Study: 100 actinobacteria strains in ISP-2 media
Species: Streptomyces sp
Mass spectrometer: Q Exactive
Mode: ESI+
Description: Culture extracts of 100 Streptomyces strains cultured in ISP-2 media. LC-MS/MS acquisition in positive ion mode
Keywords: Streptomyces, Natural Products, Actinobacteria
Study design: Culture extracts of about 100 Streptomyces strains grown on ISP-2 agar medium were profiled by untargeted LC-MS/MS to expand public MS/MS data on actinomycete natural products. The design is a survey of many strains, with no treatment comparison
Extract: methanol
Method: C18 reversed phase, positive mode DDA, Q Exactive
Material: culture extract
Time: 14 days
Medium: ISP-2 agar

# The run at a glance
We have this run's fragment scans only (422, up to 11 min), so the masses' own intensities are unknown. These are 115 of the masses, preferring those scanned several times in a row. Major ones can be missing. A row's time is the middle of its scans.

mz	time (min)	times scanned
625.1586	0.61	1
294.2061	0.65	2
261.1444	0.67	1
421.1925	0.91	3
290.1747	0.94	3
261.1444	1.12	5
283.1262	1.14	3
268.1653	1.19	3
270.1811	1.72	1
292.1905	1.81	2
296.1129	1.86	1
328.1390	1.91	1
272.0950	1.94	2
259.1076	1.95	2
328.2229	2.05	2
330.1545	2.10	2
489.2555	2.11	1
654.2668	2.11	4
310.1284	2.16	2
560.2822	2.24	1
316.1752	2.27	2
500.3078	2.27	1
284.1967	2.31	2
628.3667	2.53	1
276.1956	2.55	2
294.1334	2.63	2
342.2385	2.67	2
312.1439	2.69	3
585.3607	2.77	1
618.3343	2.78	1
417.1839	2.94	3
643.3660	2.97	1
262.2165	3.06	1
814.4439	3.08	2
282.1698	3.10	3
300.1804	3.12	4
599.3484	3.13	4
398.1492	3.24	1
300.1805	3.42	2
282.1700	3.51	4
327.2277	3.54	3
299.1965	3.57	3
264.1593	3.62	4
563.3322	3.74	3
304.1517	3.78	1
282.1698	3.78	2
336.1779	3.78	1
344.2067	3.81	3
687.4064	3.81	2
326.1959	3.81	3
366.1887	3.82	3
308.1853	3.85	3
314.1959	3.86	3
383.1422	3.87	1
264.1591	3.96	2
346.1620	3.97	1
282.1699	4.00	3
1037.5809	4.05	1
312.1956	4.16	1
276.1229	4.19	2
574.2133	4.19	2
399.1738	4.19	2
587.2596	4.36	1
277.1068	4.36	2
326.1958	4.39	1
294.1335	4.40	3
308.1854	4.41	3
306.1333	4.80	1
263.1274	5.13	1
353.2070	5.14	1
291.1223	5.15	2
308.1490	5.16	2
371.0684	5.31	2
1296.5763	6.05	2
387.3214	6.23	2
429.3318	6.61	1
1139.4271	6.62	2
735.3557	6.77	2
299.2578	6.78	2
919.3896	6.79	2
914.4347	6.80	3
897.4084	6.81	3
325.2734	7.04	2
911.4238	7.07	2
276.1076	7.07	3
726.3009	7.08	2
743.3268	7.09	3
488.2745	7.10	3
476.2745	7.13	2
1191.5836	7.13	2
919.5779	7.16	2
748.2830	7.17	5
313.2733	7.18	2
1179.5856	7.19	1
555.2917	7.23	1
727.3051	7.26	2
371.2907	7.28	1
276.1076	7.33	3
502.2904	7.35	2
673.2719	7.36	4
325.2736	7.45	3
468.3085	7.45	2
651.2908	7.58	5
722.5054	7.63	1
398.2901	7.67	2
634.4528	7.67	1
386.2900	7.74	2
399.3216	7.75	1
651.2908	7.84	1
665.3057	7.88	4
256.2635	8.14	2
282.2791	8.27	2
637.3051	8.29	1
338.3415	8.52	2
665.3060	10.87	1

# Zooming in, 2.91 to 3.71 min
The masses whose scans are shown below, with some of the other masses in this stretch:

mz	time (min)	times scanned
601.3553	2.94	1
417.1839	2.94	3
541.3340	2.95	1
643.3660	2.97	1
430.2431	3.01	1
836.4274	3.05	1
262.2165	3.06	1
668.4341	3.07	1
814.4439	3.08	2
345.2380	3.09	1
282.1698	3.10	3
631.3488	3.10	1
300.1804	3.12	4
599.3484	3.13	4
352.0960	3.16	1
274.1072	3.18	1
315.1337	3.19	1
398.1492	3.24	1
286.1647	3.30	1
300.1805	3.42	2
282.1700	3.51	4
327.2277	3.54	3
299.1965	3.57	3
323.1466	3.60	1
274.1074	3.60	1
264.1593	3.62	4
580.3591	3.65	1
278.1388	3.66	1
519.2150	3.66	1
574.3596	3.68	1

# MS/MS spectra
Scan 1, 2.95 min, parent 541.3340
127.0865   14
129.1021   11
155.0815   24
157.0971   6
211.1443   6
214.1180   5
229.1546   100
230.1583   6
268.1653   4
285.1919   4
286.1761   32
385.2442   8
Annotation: C25H45N6O7+; most likely C25H44N6O7 as [M+H]+. No structure assigned. (p = 0.97). Class: Polypeptides.
Annotated peaks: m/z 385.2442 C18H33N4O5+ | m/z 286.1761 C13H24N3O4+ | m/z 285.1919 C13H25N4O3+ | m/z 268.1653 C13H22N3O3+ | m/z 229.1546 C11H21N2O3+ | m/z 214.1180 C9H16N3O3+ | m/z 211.1443 C11H19N2O2+ | m/z 157.0971 C7H13N2O2+ | m/z 155.0815 C7H11N2O2+ | m/z 129.1021 C6H13N2O+ | m/z 127.0865 C6H11N2O+

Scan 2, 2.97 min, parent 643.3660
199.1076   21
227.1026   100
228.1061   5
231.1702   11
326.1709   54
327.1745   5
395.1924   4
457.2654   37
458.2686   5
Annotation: Tentative composition C29H51N6O10+. This ion alone may not settle the call. (p = 0.79).
Annotated peaks: m/z 457.2654 C21H37N4O7+ | m/z 326.1709 C15H24N3O5+ | m/z 231.1702 C11H23N2O3+ | m/z 227.1026 C10H15N2O4+ | m/z 199.1076 C9H15N2O3+

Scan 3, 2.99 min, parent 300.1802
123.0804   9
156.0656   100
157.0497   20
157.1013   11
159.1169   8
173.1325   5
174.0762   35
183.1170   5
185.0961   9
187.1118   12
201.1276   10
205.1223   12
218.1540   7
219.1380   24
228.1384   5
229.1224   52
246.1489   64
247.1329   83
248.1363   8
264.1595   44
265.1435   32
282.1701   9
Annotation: Composition C15H26NO5+; not identified further. (p = 1.00).
Annotated peaks: m/z 282.1701 C15H24NO4+ (loss of H2O) | m/z 265.1435 C15H21O4+ (loss of H2O + NH3) | m/z 264.1595 C15H22NO3+ (loss of 2 H2O) | m/z 247.1329 C15H19O3+ (loss of 2 H2O + NH3) | m/z 246.1489 C15H20NO2+ (loss of 3 H2O) | m/z 229.1224 C15H17O2+ | m/z 228.1384 C15H18NO+ | m/z 219.1380 C14H19O2+ | m/z 218.1540 C14H20NO+ | m/z 205.1223 C13H17O2+ | m/z 201.1276 C14H17O+ | m/z 187.1118 C13H15O+ | m/z 185.0961 C13H13O+ | m/z 183.1170 C14H15+ | m/z 174.0762 C7H12NO4+ | m/z 173.1325 C13H17+ | m/z 159.1169 C12H15+ | m/z 157.1013 C12H13+ | m/z 157.0497 C7H9O4+ | m/z 156.0656 C7H10NO3+ | m/z 123.0804 C8H11O+

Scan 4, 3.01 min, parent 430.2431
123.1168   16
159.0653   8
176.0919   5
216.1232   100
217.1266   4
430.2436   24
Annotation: [M+H]+ of C21H35NO8, probably COC(=O)CCC(=O)OCCN1C(C)(C)CC(OC(=O)CCC(=O)OC)CC1(C)C. (p = 0.77).
Annotated peaks: m/z 430.2436 C21H36NO8+ precursor | m/z 216.1232 C10H18NO4+ | m/z 176.0919 C7H14NO4+ | m/z 159.0653 C7H11O4+ | m/z 123.1168 C9H15+
Possible structures for C21H35NO8 [M+H]+ (probability): 0.77 COC(=O)CCC(=O)OCCN1C(C)(C)CC(OC(=O)CCC(=O)OC)CC1(C)C | 0.23 none of these

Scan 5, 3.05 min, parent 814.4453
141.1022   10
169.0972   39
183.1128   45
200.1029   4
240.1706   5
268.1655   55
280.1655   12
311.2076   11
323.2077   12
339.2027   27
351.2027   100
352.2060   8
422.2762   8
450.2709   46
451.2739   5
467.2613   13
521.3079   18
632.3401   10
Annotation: C39H60N9O10+; most likely C39H59N9O10 as [M+H]+. No structure assigned. (p = 0.98).
Annotated peaks: m/z 632.3401 C30H46N7O8+ | m/z 323.2077 C16H27N4O3+ | m/z 311.2076 C15H27N4O3+ | m/z 280.1655 C14H22N3O3+ | m/z 268.1655 C13H22N3O3+ | m/z 240.1706 C12H22N3O2+ | m/z 200.1029 C8H14N3O3+ | m/z 183.1128 C9H15N2O2+ | m/z 169.0972 C8H13N2O2+ | m/z 141.1022 C7H13N2O+

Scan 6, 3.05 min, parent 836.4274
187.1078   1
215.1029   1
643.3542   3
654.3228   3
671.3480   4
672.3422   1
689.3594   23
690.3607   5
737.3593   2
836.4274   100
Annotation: Appears at about the same time as scan 5, and together they fit one molecule, C39H59N9O10, as [M+H]+ there and [M+Na]+ here. That would make the ion C39H59N9NaO10+.
Annotated peaks: m/z 836.4274 C39H59N9NaO10+ precursor | m/z 672.3422 C29H47N9NaO8+ | m/z 671.3480 C30H48N8NaO8+ | m/z 215.1029 C9H15N2O4+ | m/z 187.1078 C8H15N2O3+

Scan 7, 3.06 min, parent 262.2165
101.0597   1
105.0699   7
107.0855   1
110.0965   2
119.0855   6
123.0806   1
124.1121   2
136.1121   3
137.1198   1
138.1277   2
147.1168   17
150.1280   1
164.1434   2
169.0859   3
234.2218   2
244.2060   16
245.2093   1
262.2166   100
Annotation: Composition C17H28NO+; not identified further. (p = 0.96).
Annotated peaks: m/z 262.2166 C17H28NO+ precursor | m/z 244.2060 C17H26N+ (loss of H2O) | m/z 234.2218 C16H28N+ (loss of CO) | m/z 164.1434 C11H18N+ (loss of C6H10O) | m/z 150.1280 C10H16N+ | m/z 147.1168 C11H15+ | m/z 138.1277 C9H16N+ | m/z 136.1121 C9H14N+ | m/z 124.1121 C8H14N+ | m/z 123.0806 C8H11O+ | m/z 119.0855 C9H11+ | m/z 110.0965 C7H12N+ | m/z 107.0855 C8H11+ | m/z 105.0699 C8H9+

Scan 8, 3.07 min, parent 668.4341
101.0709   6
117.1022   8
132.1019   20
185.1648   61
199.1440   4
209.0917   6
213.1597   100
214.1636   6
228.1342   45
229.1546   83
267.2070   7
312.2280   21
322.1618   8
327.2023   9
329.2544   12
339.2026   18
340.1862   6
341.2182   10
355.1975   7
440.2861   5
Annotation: Fragments with one fitting formula: 132.1019 C6H14NO2+, 117.1022 C5H13N2O+, 101.0709 C4H9N2O+. No formula scored well. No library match.

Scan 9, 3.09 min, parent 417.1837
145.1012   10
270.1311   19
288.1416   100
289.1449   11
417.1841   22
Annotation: Precursor loses C5H7NO3 to 288.1416. Tentative formulas, best first: C22H29N2O4S+ 0.82. The first would be C22H28N2O4S as [M+H]+. Assuming C22H29N2O4S+: fragment formulas: 288.1416 C17H22NOS+, 270.1311 C17H20NS+, 145.1012 C11H13+. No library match.

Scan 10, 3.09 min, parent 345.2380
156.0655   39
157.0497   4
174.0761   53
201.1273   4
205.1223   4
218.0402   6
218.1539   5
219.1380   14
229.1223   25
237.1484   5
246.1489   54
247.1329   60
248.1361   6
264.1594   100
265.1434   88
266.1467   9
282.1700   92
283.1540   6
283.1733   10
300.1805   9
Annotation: C17H33N2O5+; most likely C17H32N2O5 as [M+H]+. No structure assigned. This scan alone may not settle the call. (p = 0.78).
Annotated peaks: m/z 300.1805 C15H26NO5+ (loss of C2H7N) | m/z 282.1700 C15H24NO4+ | m/z 264.1594 C15H22NO3+ | m/z 246.1489 C15H20NO2+ | m/z 237.1484 C14H21O3+ | m/z 219.1380 C14H19O2+ | m/z 218.1539 C14H20NO+ | m/z 201.1273 C14H17O+ | m/z 174.0761 C7H12NO4+ | m/z 157.0497 C7H9O4+ | m/z 156.0655 C7H10NO3+

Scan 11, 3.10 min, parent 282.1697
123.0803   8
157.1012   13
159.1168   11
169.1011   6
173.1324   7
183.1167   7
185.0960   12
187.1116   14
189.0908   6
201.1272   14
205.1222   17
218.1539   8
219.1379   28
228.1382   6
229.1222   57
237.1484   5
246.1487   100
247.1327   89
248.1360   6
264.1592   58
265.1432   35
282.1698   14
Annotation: Putatively Cycloheximide (C15H23NO4, [M+H]+): CC1CC(C)C(=O)C(C(O)CC2CC(=O)NC(=O)C2)C1.
Annotated peaks: m/z 282.1698 C15H24NO4+ precursor | m/z 265.1432 C15H21O4+ (loss of NH3) | m/z 264.1592 C15H22NO3+ (loss of H2O) | m/z 247.1327 C15H19O3+ (loss of H2O + NH3) | m/z 246.1487 C15H20NO2+ (loss of 2 H2O) | m/z 237.1484 C14H21O3+ (loss of CH3NO) | m/z 229.1222 C15H17O2+ (loss of 2 H2O + NH3) | m/z 228.1382 C15H18NO+ (loss of 3 H2O) | m/z 219.1379 C14H19O2+ (loss of CH5NO2) | m/z 218.1539 C14H20NO+ (loss of CH2O2 + H2O) | m/z 205.1222 C13H17O2+ (loss of C2H7NO2) | m/z 201.1272 C14H17O+ | m/z 189.0908 C12H13O2+ | m/z 187.1116 C13H15O+ | m/z 185.0960 C13H13O+ | m/z 183.1167 C14H15+ | m/z 173.1324 C13H17+ | m/z 169.1011 C13H13+ | m/z 159.1168 C12H15+ | m/z 157.1012 C12H13+ | m/z 123.0803 C8H11O+

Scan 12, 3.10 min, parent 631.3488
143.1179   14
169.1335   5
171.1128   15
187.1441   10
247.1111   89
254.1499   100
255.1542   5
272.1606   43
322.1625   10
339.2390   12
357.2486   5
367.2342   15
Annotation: Fragments with one fitting formula: 171.1128 C8H15N2O2+, 143.1179 C7H15N2O+. No formula scored well. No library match.

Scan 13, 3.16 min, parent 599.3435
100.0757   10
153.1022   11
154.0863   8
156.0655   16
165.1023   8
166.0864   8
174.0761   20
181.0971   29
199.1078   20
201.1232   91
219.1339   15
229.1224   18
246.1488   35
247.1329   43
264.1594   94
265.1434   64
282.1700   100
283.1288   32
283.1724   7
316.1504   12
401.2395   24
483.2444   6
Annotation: Fragments with one fitting formula: 174.0761 C7H12NO4+, 166.0864 C9H12NO2+, 165.1023 C9H13N2O+, 156.0655 C7H10NO3+, 154.0863 C8H12NO2+, 153.1022 C8H13N2O+, 100.0757 C5H10NO+. Tentative formulas, best first: C32H47N4O7+ 0.26. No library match.

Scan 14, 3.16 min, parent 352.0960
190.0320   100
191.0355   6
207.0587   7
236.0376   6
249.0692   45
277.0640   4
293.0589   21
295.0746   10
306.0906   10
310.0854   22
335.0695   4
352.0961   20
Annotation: C15H18N3O5S+; most likely C15H17N3O5S as [M+H]+. No structure assigned. (p = 0.92).
Annotated peaks: m/z 352.0961 C15H18N3O5S+ precursor | m/z 335.0695 C15H15N2O5S+ (loss of NH3) | m/z 310.0854 C13H16N3O4S+ (loss of C2H2O) | m/z 306.0906 C14H16N3O3S+ (loss of CH2O2) | m/z 295.0746 C13H15N2O4S+ (loss of C2H3NO) | m/z 293.0589 C13H13N2O4S+ (loss of C2H5NO) | m/z 277.0640 C13H13N2O3S+ (loss of C2H5NO2) | m/z 249.0692 C12H13N2O2S+ | m/z 236.0376 C11H10NO3S+ | m/z 207.0587 C10H11N2OS+ | m/z 190.0320 C10H8NOS+

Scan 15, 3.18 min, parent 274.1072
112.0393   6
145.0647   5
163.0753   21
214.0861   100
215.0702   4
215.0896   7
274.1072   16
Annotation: Composition C15H16NO4+; not identified further. (p = 0.99).
Annotated peaks: m/z 274.1072 C15H16NO4+ precursor | m/z 215.0702 C13H11O3+ (loss of C2H5NO) | m/z 214.0861 C13H12NO2+ (loss of C2H4O2) | m/z 163.0753 C10H11O2+ | m/z 145.0647 C10H9O+ | m/z 112.0393 C5H6NO2+

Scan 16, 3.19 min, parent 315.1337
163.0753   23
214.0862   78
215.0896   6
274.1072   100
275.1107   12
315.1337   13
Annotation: Tentative composition C17H19N2O4+. (p = 0.58).
Annotated peaks: m/z 315.1337 C17H19N2O4+ precursor | m/z 274.1072 C15H16NO4+ (loss of C2H3N) | m/z 214.0862 C13H12NO2+ | m/z 163.0753 C10H11O2+

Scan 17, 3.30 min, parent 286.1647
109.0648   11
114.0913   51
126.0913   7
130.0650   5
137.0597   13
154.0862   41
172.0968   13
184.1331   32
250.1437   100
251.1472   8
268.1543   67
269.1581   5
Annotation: C14H24NO5+; most likely C14H23NO5 as [M+H]+. No structure assigned. (p = 0.95).
Annotated peaks: m/z 268.1543 C14H22NO4+ (loss of H2O) | m/z 250.1437 C14H20NO3+ (loss of 2 H2O) | m/z 184.1331 C10H18NO2+ | m/z 172.0968 C8H14NO3+ | m/z 154.0862 C8H12NO2+ | m/z 137.0597 C8H9O2+ | m/z 130.0650 C9H8N+ | m/z 126.0913 C7H12NO+ | m/z 114.0913 C6H12NO+ | m/z 109.0648 C7H9O+
Possible structures for C14H23NO5 [M+H]+ (probability): 0.18 CCC=C(C)C(=O)NCC(=O)C(C)C(O)C(C)C(=O)O | 0.82 none of these

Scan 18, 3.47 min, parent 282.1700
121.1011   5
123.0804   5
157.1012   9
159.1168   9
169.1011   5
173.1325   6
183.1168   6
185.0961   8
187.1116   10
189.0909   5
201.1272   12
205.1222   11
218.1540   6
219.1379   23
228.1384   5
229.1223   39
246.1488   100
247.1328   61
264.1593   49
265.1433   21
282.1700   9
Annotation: Cycloheximide, C15H23NO4, [M+H]+, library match (level 2). SMILES CC1CC(C)C(=O)C(C(O)CC2CC(=O)NC(=O)C2)C1.
Annotated peaks: m/z 282.1700 C15H24NO4+ precursor | m/z 265.1433 C15H21O4+ (loss of NH3) | m/z 264.1593 C15H22NO3+ (loss of H2O) | m/z 247.1328 C15H19O3+ (loss of H2O + NH3) | m/z 246.1488 C15H20NO2+ (loss of 2 H2O) | m/z 229.1223 C15H17O2+ (loss of 2 H2O + NH3) | m/z 228.1384 C15H18NO+ (loss of 3 H2O) | m/z 219.1379 C14H19O2+ (loss of CH5NO2) | m/z 218.1540 C14H20NO+ (loss of CH2O2 + H2O) | m/z 205.1222 C13H17O2+ (loss of C2H7NO2) | m/z 201.1272 C14H17O+ | m/z 189.0909 C12H13O2+ | m/z 187.1116 C13H15O+ | m/z 185.0961 C13H13O+ | m/z 183.1168 C14H15+ | m/z 173.1325 C13H17+ | m/z 169.1011 C13H13+ | m/z 159.1168 C12H15+ | m/z 157.1012 C12H13+ | m/z 123.0804 C8H11O+ | m/z 121.1011 C9H13+

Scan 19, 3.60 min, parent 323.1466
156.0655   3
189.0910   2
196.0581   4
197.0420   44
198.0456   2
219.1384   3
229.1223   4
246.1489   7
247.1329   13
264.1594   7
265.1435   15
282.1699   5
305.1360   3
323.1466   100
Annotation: C15H24NaO6+; most likely C15H24O6 as [M+Na]+. No structure assigned. (p = 0.98).
Annotated peaks: m/z 323.1466 C15H24NaO6+ precursor | m/z 305.1360 C15H22NaO5+ (loss of H2O) | m/z 265.1435 C15H21O4+ | m/z 247.1329 C15H19O3+ | m/z 229.1223 C15H17O2+ | m/z 219.1384 C14H19O2+ | m/z 197.0420 C7H10NaO5+ | m/z 189.0910 C12H13O2+

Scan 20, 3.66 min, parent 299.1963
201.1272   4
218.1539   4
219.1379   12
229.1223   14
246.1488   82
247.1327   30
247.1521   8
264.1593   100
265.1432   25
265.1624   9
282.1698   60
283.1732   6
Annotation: Comes out with scan 18, and together they fit one molecule, C15H23NO4, as [M+H]+ there and [M+NH4]+ here. That would make the ion C15H27N2O4+.
Annotated peaks: m/z 282.1698 C15H24NO4+ (loss of NH3) | m/z 264.1593 C15H22NO3+ (loss of H2O + NH3) | m/z 246.1488 C15H20NO2+ (loss of 2 H2O + NH3) | m/z 219.1379 C14H19O2+ | m/z 218.1539 C14H20NO+ | m/z 201.1272 C14H17O+
Possible structures for C15H23NO4 [M+NH4]+ (probability): 0.09 Cycloheximide, CC1CC(C)C(=O)C(C(O)CC2CC(=O)NC(=O)C2)C1 | 0.08 CC1CC(C)C(=O)C(C(O)CC2CCC(=O)NC2=O)C1 | 0.83 none of these

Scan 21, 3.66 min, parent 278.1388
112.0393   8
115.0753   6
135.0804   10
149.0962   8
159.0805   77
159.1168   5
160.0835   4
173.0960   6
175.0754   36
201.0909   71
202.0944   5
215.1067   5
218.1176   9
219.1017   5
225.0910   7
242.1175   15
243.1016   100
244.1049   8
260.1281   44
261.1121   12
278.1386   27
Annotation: Composition C15H20NO4+; not identified further. (p = 1.00).
Annotated peaks: m/z 278.1386 C15H20NO4+ precursor | m/z 261.1121 C15H17O4+ (loss of NH3) | m/z 260.1281 C15H18NO3+ (loss of H2O) | m/z 243.1016 C15H15O3+ (loss of H2O + NH3) | m/z 242.1175 C15H16NO2+ (loss of 2 H2O) | m/z 225.0910 C15H13O2+ (loss of 2 H2O + NH3) | m/z 219.1017 C13H15O3+ (loss of C2H5NO) | m/z 218.1176 C13H16NO2+ (loss of C2H4O2) | m/z 215.1067 C14H15O2+ (loss of CH5NO2) | m/z 201.0909 C13H13O2+ (loss of C2H7NO2) | m/z 175.0754 C11H11O2+ | m/z 173.0960 C12H13O+ | m/z 159.1168 C12H15+ | m/z 159.0805 C11H11O+ | m/z 149.0962 C10H13O+ | m/z 135.0804 C9H11O+ | m/z 115.0753 C6H11O2+ | m/z 112.0393 C5H6NO2+

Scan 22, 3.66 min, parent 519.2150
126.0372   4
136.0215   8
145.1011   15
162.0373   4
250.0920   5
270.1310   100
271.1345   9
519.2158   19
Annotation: Fragments with one fitting formula: 145.1011 C11H13+. Tentative formulas, best first: C26H35N2O7S+ 0.09. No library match.

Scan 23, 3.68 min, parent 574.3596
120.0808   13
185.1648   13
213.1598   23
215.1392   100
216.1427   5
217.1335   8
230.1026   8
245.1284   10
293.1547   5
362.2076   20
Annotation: C30H48N5O6+; most likely C30H47N5O6 as [M+H]+. No structure assigned. (p = 0.99). Class: Polypeptides.
Annotated peaks: m/z 362.2076 C19H28N3O4+ | m/z 293.1547 C20H21O2+ | m/z 245.1284 C14H17N2O2+ | m/z 230.1026 C10H16NO5+ | m/z 217.1335 C13H17N2O+ | m/z 215.1392 C10H19N2O3+ | m/z 213.1598 C11H21N2O2+ | m/z 185.1648 C10H21N2O+ | m/z 120.0808 C8H10N+

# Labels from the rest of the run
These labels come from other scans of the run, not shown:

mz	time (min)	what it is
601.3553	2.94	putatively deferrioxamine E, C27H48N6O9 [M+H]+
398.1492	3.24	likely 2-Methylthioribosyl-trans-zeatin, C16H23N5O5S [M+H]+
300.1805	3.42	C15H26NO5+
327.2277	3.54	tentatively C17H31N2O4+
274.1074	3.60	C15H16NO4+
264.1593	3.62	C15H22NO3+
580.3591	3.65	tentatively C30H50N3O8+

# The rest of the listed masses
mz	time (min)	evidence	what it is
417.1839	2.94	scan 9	not assigned
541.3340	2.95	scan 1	probably C25H44N6O7 [M+H]+
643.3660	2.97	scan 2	tentatively C29H51N6O10+
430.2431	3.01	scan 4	likely COC(=O)CCC(=O)OCCN1C(C)(C)CC(OC(=O)CCC(=O)OC)CC1(C)C, C21H35NO8 [M+H]+, usually a lab contaminant
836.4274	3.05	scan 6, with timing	probably [M+Na]+ of the molecule that gives 814.4439 (C39H59N9O10)
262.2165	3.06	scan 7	C17H28NO+
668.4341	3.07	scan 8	not assigned
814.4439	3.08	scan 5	probably C39H59N9O10 [M+H]+
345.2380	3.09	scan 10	probably C17H32N2O5 [M+H]+
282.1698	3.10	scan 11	putatively Cycloheximide, C15H23NO4 [M+H]+
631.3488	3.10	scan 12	not assigned
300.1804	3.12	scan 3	C15H26NO5+
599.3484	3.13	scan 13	not assigned
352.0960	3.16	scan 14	probably C15H17N3O5S [M+H]+
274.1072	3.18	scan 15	C15H16NO4+
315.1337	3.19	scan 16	tentatively C17H19N2O4+
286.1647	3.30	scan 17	probably C14H23NO5 [M+H]+
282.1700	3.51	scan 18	putatively Cycloheximide, C15H23NO4 [M+H]+
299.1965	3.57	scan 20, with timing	probably [M+NH4]+ of the molecule that gives 282.1700 (putatively Cycloheximide)
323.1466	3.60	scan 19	probably C15H24O6 [M+Na]+
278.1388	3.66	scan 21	C15H20NO4+
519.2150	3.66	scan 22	not assigned
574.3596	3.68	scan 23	probably C30H47N5O6 [M+H]+

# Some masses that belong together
- At 3.08 min, 2 masses probably come from one molecule, C39H59N9O10: 814.4439 [M+H]+ and 836.4274 [M+Na]+.
- At 3.51 min, 2 masses probably come from one molecule, putatively Cycloheximide (C15H23NO4): 282.1700 [M+H]+ and 299.1965 [M+NH4]+.